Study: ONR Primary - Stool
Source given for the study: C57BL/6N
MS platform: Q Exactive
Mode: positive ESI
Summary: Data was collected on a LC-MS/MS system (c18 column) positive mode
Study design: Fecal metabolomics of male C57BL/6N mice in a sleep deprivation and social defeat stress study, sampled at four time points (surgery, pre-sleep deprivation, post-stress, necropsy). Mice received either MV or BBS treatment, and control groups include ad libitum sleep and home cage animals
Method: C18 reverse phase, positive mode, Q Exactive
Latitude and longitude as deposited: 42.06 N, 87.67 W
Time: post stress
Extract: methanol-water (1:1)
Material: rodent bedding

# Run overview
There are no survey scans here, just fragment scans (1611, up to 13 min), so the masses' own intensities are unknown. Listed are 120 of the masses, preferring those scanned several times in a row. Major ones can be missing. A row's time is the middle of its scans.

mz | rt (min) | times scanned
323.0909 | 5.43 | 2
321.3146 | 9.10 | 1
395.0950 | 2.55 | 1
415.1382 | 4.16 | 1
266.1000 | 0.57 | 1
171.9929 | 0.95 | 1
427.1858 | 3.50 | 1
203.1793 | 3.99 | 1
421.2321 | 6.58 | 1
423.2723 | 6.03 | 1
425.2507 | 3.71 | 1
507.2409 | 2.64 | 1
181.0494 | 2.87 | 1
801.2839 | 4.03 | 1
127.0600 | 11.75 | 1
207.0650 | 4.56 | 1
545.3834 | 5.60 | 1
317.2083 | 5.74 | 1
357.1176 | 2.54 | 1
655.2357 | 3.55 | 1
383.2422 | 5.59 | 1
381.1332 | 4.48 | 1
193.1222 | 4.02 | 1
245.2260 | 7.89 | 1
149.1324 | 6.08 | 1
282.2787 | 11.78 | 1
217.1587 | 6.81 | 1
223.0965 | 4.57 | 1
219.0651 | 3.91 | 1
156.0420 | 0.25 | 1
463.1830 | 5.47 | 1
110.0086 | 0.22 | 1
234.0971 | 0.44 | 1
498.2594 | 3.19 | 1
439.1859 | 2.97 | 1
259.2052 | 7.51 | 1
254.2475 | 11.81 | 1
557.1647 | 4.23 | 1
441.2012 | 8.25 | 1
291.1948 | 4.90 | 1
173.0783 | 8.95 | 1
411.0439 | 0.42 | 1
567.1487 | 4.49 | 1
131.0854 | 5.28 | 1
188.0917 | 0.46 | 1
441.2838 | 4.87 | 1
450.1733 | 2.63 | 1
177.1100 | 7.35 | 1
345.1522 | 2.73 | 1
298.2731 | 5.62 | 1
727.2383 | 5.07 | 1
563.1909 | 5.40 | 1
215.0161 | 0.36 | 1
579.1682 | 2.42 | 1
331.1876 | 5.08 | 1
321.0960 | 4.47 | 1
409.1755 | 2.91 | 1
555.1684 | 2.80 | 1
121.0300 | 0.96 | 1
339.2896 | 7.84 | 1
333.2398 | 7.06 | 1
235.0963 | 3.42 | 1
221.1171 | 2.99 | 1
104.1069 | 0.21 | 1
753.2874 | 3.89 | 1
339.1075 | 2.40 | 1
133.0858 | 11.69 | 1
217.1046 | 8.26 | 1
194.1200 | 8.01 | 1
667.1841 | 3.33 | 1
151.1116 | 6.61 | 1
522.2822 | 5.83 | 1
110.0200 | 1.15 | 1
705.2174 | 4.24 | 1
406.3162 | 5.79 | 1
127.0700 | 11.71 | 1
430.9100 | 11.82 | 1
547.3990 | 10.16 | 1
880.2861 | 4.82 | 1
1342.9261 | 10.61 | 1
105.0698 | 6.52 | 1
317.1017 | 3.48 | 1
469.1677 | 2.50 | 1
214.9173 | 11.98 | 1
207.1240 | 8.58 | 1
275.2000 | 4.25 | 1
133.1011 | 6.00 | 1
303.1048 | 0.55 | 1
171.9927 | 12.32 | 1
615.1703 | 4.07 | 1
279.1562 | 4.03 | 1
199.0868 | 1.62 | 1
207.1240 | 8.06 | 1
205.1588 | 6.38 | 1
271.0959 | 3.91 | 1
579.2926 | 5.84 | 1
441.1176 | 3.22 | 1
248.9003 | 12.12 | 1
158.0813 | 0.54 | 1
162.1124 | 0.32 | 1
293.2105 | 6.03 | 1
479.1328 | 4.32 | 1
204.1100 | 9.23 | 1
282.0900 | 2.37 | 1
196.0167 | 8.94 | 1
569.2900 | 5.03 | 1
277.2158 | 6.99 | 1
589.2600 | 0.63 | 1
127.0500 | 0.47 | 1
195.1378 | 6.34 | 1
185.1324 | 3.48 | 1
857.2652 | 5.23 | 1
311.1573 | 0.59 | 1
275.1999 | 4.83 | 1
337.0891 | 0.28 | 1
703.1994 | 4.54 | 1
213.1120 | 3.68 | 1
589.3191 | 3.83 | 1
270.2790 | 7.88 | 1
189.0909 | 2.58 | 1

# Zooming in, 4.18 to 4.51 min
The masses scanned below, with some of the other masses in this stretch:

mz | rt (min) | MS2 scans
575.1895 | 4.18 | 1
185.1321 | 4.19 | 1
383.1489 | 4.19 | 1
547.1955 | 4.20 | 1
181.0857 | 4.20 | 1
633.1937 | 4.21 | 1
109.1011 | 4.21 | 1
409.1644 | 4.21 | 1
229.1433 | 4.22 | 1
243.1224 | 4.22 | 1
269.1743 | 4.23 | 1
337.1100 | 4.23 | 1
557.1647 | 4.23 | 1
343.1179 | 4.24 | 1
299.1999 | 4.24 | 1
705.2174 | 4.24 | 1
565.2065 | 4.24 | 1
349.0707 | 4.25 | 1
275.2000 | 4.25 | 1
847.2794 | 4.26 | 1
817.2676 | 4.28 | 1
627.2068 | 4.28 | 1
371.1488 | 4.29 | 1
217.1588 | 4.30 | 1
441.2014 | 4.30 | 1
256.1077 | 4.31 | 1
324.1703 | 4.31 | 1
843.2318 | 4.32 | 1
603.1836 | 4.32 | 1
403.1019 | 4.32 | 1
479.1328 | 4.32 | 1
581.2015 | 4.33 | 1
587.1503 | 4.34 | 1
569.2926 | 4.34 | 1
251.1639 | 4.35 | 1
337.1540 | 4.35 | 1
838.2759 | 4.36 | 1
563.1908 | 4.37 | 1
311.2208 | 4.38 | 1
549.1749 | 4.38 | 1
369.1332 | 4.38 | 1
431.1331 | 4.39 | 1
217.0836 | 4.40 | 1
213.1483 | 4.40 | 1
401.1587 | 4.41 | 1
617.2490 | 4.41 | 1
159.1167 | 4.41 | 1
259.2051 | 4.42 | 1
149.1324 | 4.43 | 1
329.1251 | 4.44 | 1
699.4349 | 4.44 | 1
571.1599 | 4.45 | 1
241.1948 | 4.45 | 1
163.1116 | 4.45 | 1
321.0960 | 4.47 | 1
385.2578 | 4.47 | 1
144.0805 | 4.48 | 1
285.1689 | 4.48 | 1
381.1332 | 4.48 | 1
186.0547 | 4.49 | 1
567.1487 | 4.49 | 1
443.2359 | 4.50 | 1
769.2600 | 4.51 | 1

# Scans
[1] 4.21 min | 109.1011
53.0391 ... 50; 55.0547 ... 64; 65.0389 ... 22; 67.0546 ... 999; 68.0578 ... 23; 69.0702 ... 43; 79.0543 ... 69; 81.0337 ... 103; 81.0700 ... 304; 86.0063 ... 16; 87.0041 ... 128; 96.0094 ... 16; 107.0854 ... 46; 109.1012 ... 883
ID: Composition C8H13+; not identified further.
Peak formulas, by exact mass:
109.1012 = C8H13+ precursor
81.0700 = C6H9+ (C2H4 lost)
79.0543 = C6H7+ (C2H6 lost)
69.0702 = C5H9+ (C3H4 lost)
67.0546 = C5H7+ (C3H6 lost)
55.0547 = C4H7+ (C4H6 lost)
53.0391 = C4H5+ (C4H8 lost)

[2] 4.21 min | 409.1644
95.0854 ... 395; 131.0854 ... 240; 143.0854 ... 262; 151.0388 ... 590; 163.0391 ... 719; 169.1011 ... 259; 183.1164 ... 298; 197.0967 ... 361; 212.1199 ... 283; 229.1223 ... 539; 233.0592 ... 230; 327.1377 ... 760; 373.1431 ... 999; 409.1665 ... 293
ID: Ion formula probably C24H25O6+.
Peak formulas, by exact mass:
409.1665 = C24H25O6+ precursor
373.1431 = C24H21O4+ (2 H2O lost)
327.1377 = C23H19O2+
233.0592 = C16H9O2+ (C8H16O4 lost)
229.1223 = C15H17O2+ (C9H8O4 lost)
212.1199 = C15H16O+•
197.0967 = C14H13O+
183.1164 = C14H15+
169.1011 = C13H13+
163.0391 = C9H7O3+
151.0388 = C8H7O3+
143.0854 = C11H11+
131.0854 = C10H11+
95.0854 = C7H11+

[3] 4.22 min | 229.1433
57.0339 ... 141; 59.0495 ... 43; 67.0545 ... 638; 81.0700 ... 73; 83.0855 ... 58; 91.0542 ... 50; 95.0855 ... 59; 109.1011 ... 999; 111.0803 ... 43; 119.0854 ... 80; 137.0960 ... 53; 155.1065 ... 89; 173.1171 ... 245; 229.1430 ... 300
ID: Likely formula C12H20O4 ([M+H]+, ion C12H21O4+).
Peak formulas, by exact mass:
229.1430 = C12H21O4+ precursor
173.1171 = C9H17O3+ (C3H4O lost)
155.1065 = C9H15O2+ (C3H6O2 lost)
137.0960 = C9H13O+ (C3H8O3 lost)
119.0854 = C9H11+
111.0803 = C7H11O+ (C5H10O3 lost)
109.1011 = C8H13+ (C4H8O4 lost)
95.0855 = C7H11+ (C5H10O4 lost)
91.0542 = C7H7+
83.0855 = C6H11+ (C6H10O4 lost)
81.0700 = C6H9+ (C6H12O4 lost)
67.0545 = C5H7+ (C7H14O4 lost)
59.0495 = C3H7O+ (C9H14O3 lost)
57.0339 = C3H5O+ (C9H16O3 lost)

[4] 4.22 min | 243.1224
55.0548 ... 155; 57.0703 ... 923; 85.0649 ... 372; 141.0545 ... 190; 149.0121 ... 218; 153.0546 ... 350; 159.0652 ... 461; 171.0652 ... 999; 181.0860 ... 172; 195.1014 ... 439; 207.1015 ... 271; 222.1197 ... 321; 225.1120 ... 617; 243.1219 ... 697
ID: Likely formula C12H18O5 ([M+H]+, ion C12H19O5+).
Peak formulas, by exact mass:
243.1219 = C12H19O5+ precursor
225.1120 = C12H17O4+ (H2O lost)
207.1015 = C12H15O3+ (2 H2O lost)
195.1014 = C11H15O3+ (CH4O2 lost)
181.0860 = C10H13O3+ (C2H6O2 lost)
171.0652 = C8H11O4+ (C4H8O lost)
159.0652 = C7H11O4+ (C5H8O lost)
153.0546 = C8H9O3+ (C4H10O2 lost)
141.0545 = C7H9O3+ (C5H10O2 lost)
85.0649 = C5H9O+ (C7H10O4 lost)
57.0703 = C4H9+ (C8H10O5 lost)
55.0548 = C4H7+ (C8H12O5 lost)
Possible structures for C12H18O5 [M+H]+ (probability):
0.15 CCC(C)C(O)=C1C(=O)OC(C)C(CO)C1=O
0.85 other

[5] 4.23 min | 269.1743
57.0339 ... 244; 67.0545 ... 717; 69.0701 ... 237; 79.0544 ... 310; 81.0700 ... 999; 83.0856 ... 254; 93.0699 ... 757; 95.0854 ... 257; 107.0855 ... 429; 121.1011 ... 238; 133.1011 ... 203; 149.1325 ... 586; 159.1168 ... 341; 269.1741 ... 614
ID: Composition C15H25O4+; not identified further.
Peak formulas, by exact mass:
269.1741 = C15H25O4+ precursor
159.1168 = C12H15+
149.1325 = C11H17+ (C4H8O4 lost)
133.1011 = C10H13+ (C5H12O4 lost)
121.1011 = C9H13+ (C6H12O4 lost)
107.0855 = C8H11+ (C7H14O4 lost)
95.0854 = C7H11+ (C8H14O4 lost)
93.0699 = C7H9+ (C8H16O4 lost)
83.0856 = C6H11+ (C9H14O4 lost)
81.0700 = C6H9+ (C9H16O4 lost)
79.0544 = C6H7+ (C9H18O4 lost)
69.0701 = C5H9+
67.0545 = C5H7+
57.0339 = C3H5O+

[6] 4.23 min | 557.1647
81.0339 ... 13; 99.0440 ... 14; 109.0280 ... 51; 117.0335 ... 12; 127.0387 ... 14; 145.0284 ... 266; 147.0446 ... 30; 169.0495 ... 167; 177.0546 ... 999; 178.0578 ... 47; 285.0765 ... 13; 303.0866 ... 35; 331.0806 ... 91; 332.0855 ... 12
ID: Composition C28H29O12+; not identified further. Likely class: Cinnamic acids and derivatives.
Peak formulas, by exact mass:
331.0806 = C17H15O7+
177.0546 = C10H9O3+
169.0495 = C8H9O4+
145.0284 = C9H5O2+
109.0280 = C6H5O2+

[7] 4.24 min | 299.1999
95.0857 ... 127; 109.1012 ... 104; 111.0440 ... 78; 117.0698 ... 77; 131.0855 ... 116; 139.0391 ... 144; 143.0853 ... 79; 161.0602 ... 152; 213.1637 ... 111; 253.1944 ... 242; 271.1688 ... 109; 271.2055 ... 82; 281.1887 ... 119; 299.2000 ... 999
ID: Composition C20H27O2+; not identified further.
Peak formulas, by exact mass:
299.2000 = C20H27O2+ precursor
271.2055 = C19H27O+ (CO lost)
271.1688 = C18H23O2+ (C2H4 lost)
253.1944 = C19H25+ (CH2O2 lost)
213.1637 = C16H21+ (C4H6O2 lost)
161.0602 = C10H9O2+ (C10H18 lost)
143.0853 = C11H11+ (C9H16O2 lost)
131.0855 = C10H11+ (C10H16O2 lost)
117.0698 = C9H9+ (C11H18O2 lost)
111.0440 = C6H7O2+ (C14H20 lost)
109.1012 = C8H13+ (C12H14O2 lost)
95.0857 = C7H11+

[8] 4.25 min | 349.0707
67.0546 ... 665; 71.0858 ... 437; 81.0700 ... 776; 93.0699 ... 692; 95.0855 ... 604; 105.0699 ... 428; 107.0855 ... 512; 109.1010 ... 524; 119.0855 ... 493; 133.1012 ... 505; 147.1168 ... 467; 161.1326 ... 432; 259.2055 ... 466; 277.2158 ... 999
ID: Ion formula probably C20H13O6+. This scan alone may not settle the call.

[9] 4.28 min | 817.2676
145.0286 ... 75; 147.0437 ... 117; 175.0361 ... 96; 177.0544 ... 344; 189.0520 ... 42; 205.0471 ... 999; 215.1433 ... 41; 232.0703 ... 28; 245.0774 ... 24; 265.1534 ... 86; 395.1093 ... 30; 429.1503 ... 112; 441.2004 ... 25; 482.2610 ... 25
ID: Ion formula probably C41H46NaO16+.
Peak formulas, by exact mass:
429.1503 = C21H26NaO8+
215.1433 = C15H19O+
205.0471 = C9H10NaO4+
189.0520 = C9H10NaO3+
177.0544 = C10H9O3+
175.0361 = C8H8NaO3+
147.0437 = C9H7O2+
145.0286 = C9H5O2+

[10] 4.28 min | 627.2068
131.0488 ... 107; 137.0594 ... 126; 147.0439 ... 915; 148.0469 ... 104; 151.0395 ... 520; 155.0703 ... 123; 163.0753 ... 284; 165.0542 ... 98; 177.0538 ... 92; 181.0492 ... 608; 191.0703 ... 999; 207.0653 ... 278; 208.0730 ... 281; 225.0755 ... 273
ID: Composition C32H35O13+; not identified further.
Peak formulas, by exact mass:
225.0755 = C11H13O5+
208.0730 = C11H12O4+•
207.0653 = C11H11O4+
191.0703 = C11H11O3+
181.0492 = C9H9O4+
177.0538 = C10H9O3+
165.0542 = C9H9O3+
163.0753 = C10H11O2+
155.0703 = C8H11O3+
151.0395 = C8H7O3+
147.0439 = C9H7O2+
137.0594 = C8H9O2+
131.0488 = C9H7O+

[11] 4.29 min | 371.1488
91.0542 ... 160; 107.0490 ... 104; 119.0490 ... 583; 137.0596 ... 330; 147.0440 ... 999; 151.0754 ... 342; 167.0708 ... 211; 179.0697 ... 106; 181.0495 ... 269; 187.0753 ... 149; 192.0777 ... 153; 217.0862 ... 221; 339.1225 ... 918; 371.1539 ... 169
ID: Ion formula probably C21H23O6+. The call may need more than this one scan.
Peak formulas, by exact mass:
339.1225 = C20H19O5+ (CH4O lost)
217.0862 = C13H13O3+ (C8H10O3 lost)
192.0777 = C11H12O3+•
187.0753 = C12H11O2+ (C9H12O4 lost)
181.0495 = C9H9O4+ (C12H14O2 lost)
179.0697 = C10H11O3+ (C11H12O3 lost)
167.0708 = C9H11O3+
151.0754 = C9H11O2+
147.0440 = C9H7O2+
137.0596 = C8H9O2+
119.0490 = C8H7O+
107.0490 = C7H7O+
91.0542 = C7H7+

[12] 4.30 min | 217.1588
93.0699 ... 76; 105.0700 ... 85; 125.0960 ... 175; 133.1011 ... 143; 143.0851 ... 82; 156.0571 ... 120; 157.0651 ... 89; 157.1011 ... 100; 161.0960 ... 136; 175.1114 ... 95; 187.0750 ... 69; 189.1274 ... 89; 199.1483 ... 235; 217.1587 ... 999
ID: Composition C15H21O+; not identified further.
Peak formulas, by exact mass:
217.1587 = C15H21O+ precursor
199.1483 = C15H19+ (H2O lost)
189.1274 = C13H17O+ (C2H4 lost)
175.1114 = C12H15O+ (C3H6 lost)
161.0960 = C11H13O+ (C4H8 lost)
157.1011 = C12H13+ (C3H8O lost)
143.0851 = C11H11+ (C4H10O lost)
133.1011 = C10H13+ (C5H8O lost)
125.0960 = C8H13O+ (C7H8 lost)
105.0700 = C8H9+ (C7H12O lost)
93.0699 = C7H9+ (C8H12O lost)

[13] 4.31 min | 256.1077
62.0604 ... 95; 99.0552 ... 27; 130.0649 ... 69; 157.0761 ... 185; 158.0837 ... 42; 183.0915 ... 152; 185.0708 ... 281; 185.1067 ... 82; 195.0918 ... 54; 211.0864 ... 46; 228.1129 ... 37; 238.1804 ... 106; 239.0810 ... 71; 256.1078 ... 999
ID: Composition C14H14N3O2+; not identified further.
Peak formulas, by exact mass:
256.1078 = C14H14N3O2+ precursor
239.0810 = C14H11N2O2+ (NH3 lost)
228.1129 = C13H14N3O+ (CO lost)
211.0864 = C13H11N2O+ (CH3NO lost)
195.0918 = C13H11N2+ (CH3NO2 lost)
185.1067 = C12H13N2+ (C2HNO2 lost)
185.0708 = C11H9N2O+ (C3H5NO lost)
183.0915 = C12H11N2+ (C2H3NO2 lost)
158.0837 = C10H10N2+•
157.0761 = C10H9N2+ (C4H5NO2 lost)
130.0649 = C9H8N+ (C5H6N2O2 lost)
99.0552 = C4H7N2O+ (C10H7NO lost)
62.0604 = C2H8NO+ (C12H6N2O lost)

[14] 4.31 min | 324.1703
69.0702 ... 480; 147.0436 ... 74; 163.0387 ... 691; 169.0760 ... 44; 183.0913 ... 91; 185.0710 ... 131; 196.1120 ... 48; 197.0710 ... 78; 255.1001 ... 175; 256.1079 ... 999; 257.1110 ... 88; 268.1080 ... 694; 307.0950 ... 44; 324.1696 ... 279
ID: [M+H]+ of C19H21N3O2, probably neoechinulin A, C=CC(C)(C)c1[nH]c2ccccc2c1C=C1NC(=O)C(C)NC1=O.
Peak formulas, by exact mass:
324.1696 = C19H22N3O2+ precursor
268.1080 = C15H14N3O2+ (C4H8 lost)
256.1079 = C14H14N3O2+ (piece *c1[nH]c2ccccc2c1C=C1NC(=O)C(C)NC1=O)
255.1001 = C14H13N3O2+•
197.0710 = C12H9N2O+ (C7H13NO lost)
196.1120 = C14H14N+ (C5H8N2O2 lost)
185.0710 = C11H9N2O+ (C8H13NO lost)
183.0913 = C12H11N2+ (C7H11NO2 lost)
169.0760 = C11H9N2+ (C8H13NO2 lost)
147.0436 = C9H7O2+ (C10H15N3 lost)
69.0702 = C5H9+ (piece *C(C)(C)C=C)
Possible structures for C19H21N3O2 [M+H]+ (probability):
0.88 neoechinulin A, C=CC(C)(C)c1[nH]c2ccccc2c1C=C1NC(=O)C(C)NC1=O
0.12 other

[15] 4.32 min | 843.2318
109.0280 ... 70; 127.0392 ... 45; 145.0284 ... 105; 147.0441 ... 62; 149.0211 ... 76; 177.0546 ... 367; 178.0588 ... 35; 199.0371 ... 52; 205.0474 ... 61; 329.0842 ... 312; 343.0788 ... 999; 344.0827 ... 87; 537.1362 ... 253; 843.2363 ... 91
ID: Smiglaside C (Not validated), COc1cc(C=CC(=O)OCC2OC(CO)(OC3OC(COC(C)=O)C(OC(C)=O)C(O)C3OC(C)=O)C(OC(=O)C=Cc3ccc(O)c(OC)c3)C2O)ccc1O or a close isomer (C38H44O20, [M+Na]+). Likely class: Carboxylic acids and derivatives.
Peak formulas, by exact mass:
843.2363 = C38H44NaO20+ precursor
537.1362 = C26H26NaO11+
343.0788 = C16H16NaO7+
329.0842 = C12H18NaO9+
205.0474 = C9H10NaO4+
199.0371 = C10H8NaO3+
177.0546 = C10H9O3+
149.0211 = C6H6NaO3+
147.0441 = C9H7O2+
145.0284 = C9H5O2+
127.0392 = C6H7O3+
109.0280 = C6H5O2+
Possible structures for C38H44O20 [M+Na]+ (probability):
0.41 Smiglaside C (Not validated), COc1cc(C=CC(=O)OCC2OC(CO)(OC3OC(COC(C)=O)C(OC(C)=O)C(O)C3OC(C)=O)C(OC(=O)C=Cc3ccc(O)c(OC)c3)C2O)ccc1O
0.04 COc1cc(C=CC(=O)OCC2OC(COC(C)=O)(OC3OC(COC(C)=O)C(O)C(O)C3OC(C)=O)C(OC(=O)C=Cc3ccc(O)c(OC)c3)C2O)ccc1O
0.55 other

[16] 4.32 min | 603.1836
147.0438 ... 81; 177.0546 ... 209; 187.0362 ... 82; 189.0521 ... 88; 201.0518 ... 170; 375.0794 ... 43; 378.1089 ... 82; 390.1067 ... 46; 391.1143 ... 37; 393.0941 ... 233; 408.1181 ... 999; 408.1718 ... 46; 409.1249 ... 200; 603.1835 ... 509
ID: Likely formula C31H32O11 ([M+Na]+, ion C31H32NaO11+). Likely class: 2-arylbenzofuran flavonoids.
Peak formulas, by exact mass:
603.1835 = C31H32NaO11+ precursor
409.1249 = C21H22NaO7+ (C10H10O4 lost)
408.1181 = C21H21NaO7+•
393.0941 = C20H18NaO7+
201.0518 = C10H10NaO3+
189.0521 = C9H10NaO3+
187.0362 = C9H8NaO3+
177.0546 = C10H9O3+
147.0438 = C9H7O2+
Possible structures for C31H32O11 [M+Na]+ (probability):
0.16 COc1cc(C(=O)C(CO)Oc2c(OC)cc(C3Oc4c(OC)cc(C=CC=O)cc4C3CO)cc2OC)ccc1O (in silico)
0.84 other

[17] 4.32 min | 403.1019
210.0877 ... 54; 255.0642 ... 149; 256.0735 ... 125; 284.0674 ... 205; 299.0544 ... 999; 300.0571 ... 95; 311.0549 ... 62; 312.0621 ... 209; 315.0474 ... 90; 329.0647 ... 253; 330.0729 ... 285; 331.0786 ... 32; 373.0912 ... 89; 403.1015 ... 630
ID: Likely formula C20H18O9 ([M+H]+, ion C20H19O9+). Likely class: Flavonoids.
Peak formulas, by exact mass:
403.1015 = C20H19O9+ precursor
373.0912 = C19H17O8+ (CH2O lost)
330.0729 = C17H14O7+•
329.0647 = C17H13O7+ (C3H6O2 lost)
312.0621 = C17H12O6+•
311.0549 = C17H11O6+ (C3H8O3 lost)
299.0544 = C16H11O6+ (C4H8O3 lost)
284.0674 = C16H12O5+•
256.0735 = C15H12O4+•
255.0642 = C15H11O4+ (C5H8O5 lost)

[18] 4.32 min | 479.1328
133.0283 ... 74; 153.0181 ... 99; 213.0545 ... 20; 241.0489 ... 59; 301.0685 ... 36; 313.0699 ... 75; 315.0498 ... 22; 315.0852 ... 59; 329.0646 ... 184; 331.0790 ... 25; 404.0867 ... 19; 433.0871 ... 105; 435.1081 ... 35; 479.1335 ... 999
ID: Likely formula C26H22O9 ([M+H]+, ion C26H23O9+).
Peak formulas, by exact mass:
479.1335 = C26H23O9+ precursor
435.1081 = C24H19O8+ (C2H4O lost)
329.0646 = C17H13O7+ (C9H10O2 lost)
315.0852 = C17H15O6+ (C9H8O3 lost)
315.0498 = C16H11O7+ (C10H12O2 lost)
313.0699 = C17H13O6+ (C9H10O3 lost)
241.0489 = C14H9O4+
213.0545 = C13H9O3+
153.0181 = C7H5O4+
133.0283 = C8H5O2+

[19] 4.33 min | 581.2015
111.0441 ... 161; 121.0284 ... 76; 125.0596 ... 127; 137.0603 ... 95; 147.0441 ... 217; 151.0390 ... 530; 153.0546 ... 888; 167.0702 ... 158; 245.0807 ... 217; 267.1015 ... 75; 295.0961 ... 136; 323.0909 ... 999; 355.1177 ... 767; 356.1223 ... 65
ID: Appears at about the same time as scan 16, and together they fit one molecule, C31H32O11, as [M+Na]+ there and [M+H]+ here. The ion is then C31H33O11+.
Peak formulas, by exact mass:
355.1177 = C20H19O6+
323.0909 = C19H15O5+
295.0961 = C18H15O4+
267.1015 = C17H15O3+
245.0807 = C14H13O4+
167.0702 = C9H11O3+
153.0546 = C8H9O3+
151.0390 = C8H7O3+
147.0441 = C9H7O2+
137.0603 = C8H9O2+
125.0596 = C7H9O2+
121.0284 = C7H5O2+
111.0441 = C6H7O2+

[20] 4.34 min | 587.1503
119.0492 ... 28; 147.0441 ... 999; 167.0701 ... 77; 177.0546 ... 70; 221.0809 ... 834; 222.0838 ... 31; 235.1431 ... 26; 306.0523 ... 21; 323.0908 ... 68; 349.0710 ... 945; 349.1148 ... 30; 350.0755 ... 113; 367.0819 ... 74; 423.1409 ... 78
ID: Ranked ion formulas (unconfirmed): C27H27N2O13+, score 0.18. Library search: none.

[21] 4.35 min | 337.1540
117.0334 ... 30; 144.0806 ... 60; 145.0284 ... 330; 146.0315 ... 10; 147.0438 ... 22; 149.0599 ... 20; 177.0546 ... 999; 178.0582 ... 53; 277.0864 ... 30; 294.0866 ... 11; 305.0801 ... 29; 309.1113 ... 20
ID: [M+H]+ of C20H20N2O3, probably COc1cc(C=CC(=O)NCCc2c[nH]c3ccccc23)ccc1O.
Peak formulas, by exact mass:
177.0546 = C10H9O3+ feruloyl acylium
145.0284 = C9H5O2+ (C11H16N2O lost)
144.0806 = C10H10N+ (piece *CCc1c[nH]c2ccccc12)
Possible structures for C20H20N2O3 [M+H]+ (probability):
0.76 COc1cc(C=CC(=O)NCCc2c[nH]c3ccccc23)ccc1O
0.24 other

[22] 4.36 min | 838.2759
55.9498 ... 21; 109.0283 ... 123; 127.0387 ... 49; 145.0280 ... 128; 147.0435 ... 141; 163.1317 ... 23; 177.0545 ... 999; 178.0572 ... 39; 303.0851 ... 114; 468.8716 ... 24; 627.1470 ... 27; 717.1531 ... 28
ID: Comes out with scan 15, and the two masses fit one molecule, C38H44O20, as [M+Na]+ there and [M+NH4]+ here. Smiglaside C (Not validated), COc1cc(C=CC(=O)OCC2OC(CO)(OC3OC(COC(C)=O)C(OC(C)=O)C(O)C3OC(C)=O)C(OC(=O)C=Cc3ccc(O)c(OC)c3)C2O)ccc1O or a close isomer (C38H44O20, [M+NH4]+). Likely class: Carboxylic acids and derivatives.
Peak formulas, by exact mass:
303.0851 = C16H15O6+
177.0545 = C10H9O3+
147.0435 = C9H7O2+
145.0280 = C9H5O2+
127.0387 = C6H7O3+
109.0283 = C6H5O2+
Possible structures for C38H44O20 [M+NH4]+ (probability):
0.35 Smiglaside C (Not validated), COc1cc(C=CC(=O)OCC2OC(CO)(OC3OC(COC(C)=O)C(OC(C)=O)C(O)C3OC(C)=O)C(OC(=O)C=Cc3ccc(O)c(OC)c3)C2O)ccc1O
0.03 COc1cc(C=CC(=O)OCC2OC(COC(C)=O)(OC3OC(COC(C)=O)C(O)C(O)C3O)C(OC(=O)C=Cc3ccc(O)c(OC)c3)C2OC(C)=O)ccc1O
0.62 other

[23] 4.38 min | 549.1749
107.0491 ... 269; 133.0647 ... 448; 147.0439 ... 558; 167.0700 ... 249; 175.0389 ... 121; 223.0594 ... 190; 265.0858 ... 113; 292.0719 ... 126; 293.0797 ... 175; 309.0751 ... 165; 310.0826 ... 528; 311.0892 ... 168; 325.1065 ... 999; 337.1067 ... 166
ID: Likely formula C30H28O10 ([M+H]+, ion C30H29O10+).
Peak formulas, by exact mass:
337.1067 = C20H17O5+
325.1065 = C19H17O5+
310.0826 = C18H14O5+•
309.0751 = C18H13O5+
293.0797 = C18H13O4+
292.0719 = C18H12O4+•
265.0858 = C17H13O3+
223.0594 = C11H11O5+
175.0389 = C10H7O3+
167.0700 = C9H11O3+
147.0439 = C9H7O2+
133.0647 = C9H9O+
107.0491 = C7H7O+

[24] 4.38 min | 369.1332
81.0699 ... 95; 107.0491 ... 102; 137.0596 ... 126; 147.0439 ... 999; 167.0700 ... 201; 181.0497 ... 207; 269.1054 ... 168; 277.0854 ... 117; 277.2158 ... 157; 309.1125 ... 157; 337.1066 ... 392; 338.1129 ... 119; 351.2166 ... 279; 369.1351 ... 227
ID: Ion formula probably C21H21O6+.
Peak formulas, by exact mass:
369.1351 = C21H21O6+ precursor
337.1066 = C20H17O5+ (CH4O lost)
309.1125 = C19H17O4+ (C2H4O2 lost)
277.0854 = C18H13O3+ (C3H8O3 lost)
181.0497 = C9H9O4+ (C12H12O2 lost)
167.0700 = C9H11O3+
147.0439 = C9H7O2+
137.0596 = C8H9O2+
107.0491 = C7H7O+
81.0699 = C6H9+

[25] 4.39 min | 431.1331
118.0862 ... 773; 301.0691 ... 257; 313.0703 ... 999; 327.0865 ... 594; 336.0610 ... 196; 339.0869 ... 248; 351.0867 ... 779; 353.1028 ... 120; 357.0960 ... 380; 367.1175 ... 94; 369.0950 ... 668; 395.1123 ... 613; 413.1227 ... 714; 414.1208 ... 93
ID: Likely formula C22H22O9 ([M+H]+, ion C22H23O9+). Likely class: Flavonoids.
Peak formulas, by exact mass:
413.1227 = C22H21O8+ (H2O lost)
395.1123 = C22H19O7+ (2 H2O lost)
367.1175 = C21H19O6+ (CH2O2 + H2O lost)
357.0960 = C19H17O7+ (C3H6O2 lost)
353.1028 = C20H17O6+ (C2H6O3 lost)
351.0867 = C20H15O6+
339.0869 = C19H15O6+ (C3H8O3 lost)
327.0865 = C18H15O6+ (C4H8O3 lost)
313.0703 = C17H13O6+ (C5H10O3 lost)
Possible structures for C22H22O9 [M+H]+ (probability):
0.16 Alternanthin, COc1cc(-c2cc(=O)c3c(O)c(C4CC(O)C(O)C(C)O4)c(O)cc3o2)ccc1O
0.06 Torosaflavone B, COc1ccc(-c2cc(=O)c3c(O)c(C4CC(O)C(O)C(C)O4)c(O)cc3o2)cc1O
0.78 other

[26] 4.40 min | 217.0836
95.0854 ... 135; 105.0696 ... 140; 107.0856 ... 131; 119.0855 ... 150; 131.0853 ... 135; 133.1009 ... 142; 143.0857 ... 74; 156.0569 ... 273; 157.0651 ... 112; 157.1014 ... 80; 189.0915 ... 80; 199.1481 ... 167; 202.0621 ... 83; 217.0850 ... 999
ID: By mass alone: 133.1009 C10H13+, 131.0853 C10H11+, 119.0855 C9H11+, 107.0856 C8H11+, 105.0696 C8H9+, 95.0854 C7H11+. No confident formula. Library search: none.

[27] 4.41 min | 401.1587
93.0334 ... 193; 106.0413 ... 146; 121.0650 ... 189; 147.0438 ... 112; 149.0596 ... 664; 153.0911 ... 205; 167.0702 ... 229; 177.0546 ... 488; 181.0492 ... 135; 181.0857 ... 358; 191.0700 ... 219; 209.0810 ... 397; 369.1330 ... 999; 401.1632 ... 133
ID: Composition C22H25O7+; not identified further.
Peak formulas, by exact mass:
401.1632 = C22H25O7+ precursor
369.1330 = C21H21O6+ (CH4O lost)
209.0810 = C11H13O4+ (C11H12O3 lost)
191.0700 = C11H11O3+
181.0857 = C10H13O3+
181.0492 = C9H9O4+
177.0546 = C10H9O3+
167.0702 = C9H11O3+
153.0911 = C9H13O2+
149.0596 = C9H9O2+
147.0438 = C9H7O2+
121.0650 = C8H9O+
106.0413 = C7H6O+•
93.0334 = C6H5O+

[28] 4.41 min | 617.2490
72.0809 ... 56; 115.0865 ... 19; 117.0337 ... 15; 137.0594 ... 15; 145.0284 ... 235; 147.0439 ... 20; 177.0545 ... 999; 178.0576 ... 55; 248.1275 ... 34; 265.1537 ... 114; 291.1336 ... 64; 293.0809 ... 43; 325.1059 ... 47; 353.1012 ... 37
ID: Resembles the [M+H]+ spectrum of Diferuloyl putrescine (COc1cc(C=CC(=O)NCCCCNC(=O)C=Cc2ccc(O)c(OC)c2)ccc1O, m/z 441.2020); the precursor differs by +C10H8O3. Formula C34H36N2O9, [M+H]+. Reads as a feruloyl group added. The scaffold is a hypothesis.
Peak formulas, by exact mass:
353.1012 = C20H17O6+
325.1059 = C19H17O5+
293.0809 = C18H13O4+
291.1336 = C15H19N2O4+
265.1537 = C14H21N2O3+
248.1275 = C14H18NO3+
177.0545 = C10H9O3+
145.0284 = C9H5O2+
117.0337 = C8H5O+
115.0865 = C5H11N2O+

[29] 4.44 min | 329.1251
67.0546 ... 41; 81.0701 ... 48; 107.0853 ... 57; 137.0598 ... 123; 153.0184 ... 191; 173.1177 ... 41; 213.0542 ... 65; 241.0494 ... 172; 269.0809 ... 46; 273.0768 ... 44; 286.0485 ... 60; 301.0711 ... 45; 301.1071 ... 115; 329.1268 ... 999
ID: By mass alone: 173.1177 C9H17O3+, 137.0598 C8H9O2+, 107.0853 C8H11+, 81.0701 C6H9+, 67.0546 C5H7+. No confident formula. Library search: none.

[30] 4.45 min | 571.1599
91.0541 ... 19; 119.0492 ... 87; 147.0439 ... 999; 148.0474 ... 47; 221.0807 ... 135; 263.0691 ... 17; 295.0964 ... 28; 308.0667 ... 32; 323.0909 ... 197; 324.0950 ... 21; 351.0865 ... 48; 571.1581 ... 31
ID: Ion formula probably C32H27O10+.
Peak formulas, by exact mass:
571.1581 = C32H27O10+ precursor
351.0865 = C20H15O6+
323.0909 = C19H15O5+
221.0807 = C12H13O4+
147.0439 = C9H7O2+
119.0492 = C8H7O+

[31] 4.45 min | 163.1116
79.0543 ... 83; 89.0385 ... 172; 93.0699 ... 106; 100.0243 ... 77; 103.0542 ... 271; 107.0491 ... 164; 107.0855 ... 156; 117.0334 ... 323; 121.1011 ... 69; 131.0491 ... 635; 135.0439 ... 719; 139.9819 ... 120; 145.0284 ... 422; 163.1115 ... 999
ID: Composition C11H15O+; not identified further. This scan alone may not settle the call.

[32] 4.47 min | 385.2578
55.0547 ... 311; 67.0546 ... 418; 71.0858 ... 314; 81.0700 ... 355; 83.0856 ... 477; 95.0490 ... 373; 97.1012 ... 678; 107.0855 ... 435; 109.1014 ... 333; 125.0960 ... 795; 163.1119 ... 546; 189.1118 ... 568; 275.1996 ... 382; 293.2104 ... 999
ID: Composition C21H37O6+; not identified further.
Peak formulas, by exact mass:
293.2104 = C18H29O3+ (C3H8O3 lost)
275.1996 = C18H27O2+
189.1118 = C9H17O4+ (C12H20O2 lost)
163.1119 = C11H15O+
125.0960 = C8H13O+
109.1014 = C8H13+
107.0855 = C8H11+
97.1012 = C7H13+
95.0490 = C6H7O+
83.0856 = C6H11+
81.0700 = C6H9+
71.0858 = C5H11+
67.0546 = C5H7+
55.0547 = C4H7+

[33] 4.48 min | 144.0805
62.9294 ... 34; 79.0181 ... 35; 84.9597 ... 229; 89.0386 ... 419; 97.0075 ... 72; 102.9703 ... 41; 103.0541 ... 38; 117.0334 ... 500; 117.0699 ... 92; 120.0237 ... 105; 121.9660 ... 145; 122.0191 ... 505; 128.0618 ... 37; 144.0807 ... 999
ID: Ion formula probably C10H10N+.

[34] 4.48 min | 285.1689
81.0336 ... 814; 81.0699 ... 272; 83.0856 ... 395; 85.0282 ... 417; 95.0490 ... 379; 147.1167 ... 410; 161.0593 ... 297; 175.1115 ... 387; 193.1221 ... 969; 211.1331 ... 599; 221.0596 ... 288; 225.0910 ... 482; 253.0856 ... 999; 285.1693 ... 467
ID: Composition C15H25O5+; not identified further.
Peak formulas, by exact mass:
285.1693 = C15H25O5+ precursor
211.1331 = C12H19O3+ (C3H6O2 lost)
193.1221 = C12H17O2+ (C3H8O3 lost)
175.1115 = C12H15O+
147.1167 = C11H15+ (C4H10O5 lost)
95.0490 = C6H7O+ (C9H18O4 lost)
85.0282 = C4H5O2+
83.0856 = C6H11+
81.0699 = C6H9+
81.0336 = C5H5O+
Possible structures for C15H24O5 [M+H]+ (probability):
0.11 O=C(CCCCCCCc1ccco1)OCC(O)CO (in silico)
0.10 CCC=CCC1C(=O)CCC1CC(=O)OCC(O)CO
0.79 other

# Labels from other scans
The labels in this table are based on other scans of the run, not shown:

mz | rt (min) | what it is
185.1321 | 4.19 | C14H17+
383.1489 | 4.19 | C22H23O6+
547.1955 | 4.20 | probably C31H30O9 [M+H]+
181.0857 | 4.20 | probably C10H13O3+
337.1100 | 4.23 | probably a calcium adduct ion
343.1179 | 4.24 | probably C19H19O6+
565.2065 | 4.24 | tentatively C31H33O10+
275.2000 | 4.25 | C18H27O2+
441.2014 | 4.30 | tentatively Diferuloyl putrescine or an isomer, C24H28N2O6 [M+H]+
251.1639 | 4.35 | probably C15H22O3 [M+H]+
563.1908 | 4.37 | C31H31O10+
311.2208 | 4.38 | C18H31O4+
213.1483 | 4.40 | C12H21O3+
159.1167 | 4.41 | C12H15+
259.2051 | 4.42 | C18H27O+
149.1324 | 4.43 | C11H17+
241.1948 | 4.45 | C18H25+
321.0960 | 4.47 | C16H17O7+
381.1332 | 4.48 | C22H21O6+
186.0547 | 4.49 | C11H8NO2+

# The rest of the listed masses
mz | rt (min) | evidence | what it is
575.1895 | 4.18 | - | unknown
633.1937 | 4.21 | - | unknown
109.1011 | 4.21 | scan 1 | C8H13+
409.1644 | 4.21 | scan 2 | tentatively C24H25O6+
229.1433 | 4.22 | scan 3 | probably C12H20O4 [M+H]+
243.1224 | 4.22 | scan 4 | probably C12H18O5 [M+H]+
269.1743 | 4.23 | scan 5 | C15H25O4+
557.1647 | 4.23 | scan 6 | C28H29O12+
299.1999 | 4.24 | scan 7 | C20H27O2+
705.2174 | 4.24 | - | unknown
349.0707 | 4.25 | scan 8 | tentatively C20H13O6+
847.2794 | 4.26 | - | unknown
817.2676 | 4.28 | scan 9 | tentatively C41H46NaO16+
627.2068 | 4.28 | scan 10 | C32H35O13+
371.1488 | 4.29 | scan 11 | tentatively C21H23O6+
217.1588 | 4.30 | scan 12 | C15H21O+
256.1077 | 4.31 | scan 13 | C14H14N3O2+
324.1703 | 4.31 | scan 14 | likely neoechinulin A, C19H21N3O2 [M+H]+
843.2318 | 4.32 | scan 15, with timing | probably [M+Na]+ of the molecule that gives 838.2759 (Smiglaside C (Not validated) or an isomer)
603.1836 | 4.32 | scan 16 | probably C31H32O11 [M+Na]+
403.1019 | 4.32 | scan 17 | probably C20H18O9 [M+H]+
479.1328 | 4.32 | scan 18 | probably C26H22O9 [M+H]+
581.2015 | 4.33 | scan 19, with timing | probably [M+H]+ of the molecule that gives 603.1836 (C31H32O11)
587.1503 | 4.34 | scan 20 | unknown
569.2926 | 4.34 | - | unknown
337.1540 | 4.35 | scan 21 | likely COc1cc(C=CC(=O)NCCc2c[nH]c3ccccc23)ccc1O, C20H20N2O3 [M+H]+
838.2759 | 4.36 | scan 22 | Smiglaside C (Not validated) or an isomer, C38H44O20 [M+NH4]+
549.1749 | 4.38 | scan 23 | probably C30H28O10 [M+H]+
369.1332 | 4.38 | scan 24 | tentatively C21H21O6+
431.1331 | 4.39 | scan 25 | probably C22H22O9 [M+H]+
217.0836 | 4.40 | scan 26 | unknown
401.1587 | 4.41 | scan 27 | C22H25O7+
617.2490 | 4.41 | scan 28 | probably C34H36N2O9 [M+H]+
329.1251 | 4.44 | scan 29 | unknown
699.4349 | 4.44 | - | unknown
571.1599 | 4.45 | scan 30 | tentatively C32H27O10+
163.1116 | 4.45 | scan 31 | probably C11H15O+
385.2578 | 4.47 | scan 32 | C21H37O6+
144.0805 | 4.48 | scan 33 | tentatively C10H10N+
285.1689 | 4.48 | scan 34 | C15H25O5+
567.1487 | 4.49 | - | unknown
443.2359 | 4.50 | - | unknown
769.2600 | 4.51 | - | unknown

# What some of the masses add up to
- At 4.32 min, 2 masses probably come from one molecule, C31H32O11: 603.1836 [M+Na]+ and 581.2015 [M+H]+.
- At 4.36 min, 2 masses probably come from one molecule, Smiglaside C (Not validated) or an isomer (C38H44O20): 838.2759 [M+NH4]+ and 843.2318 [M+Na]+.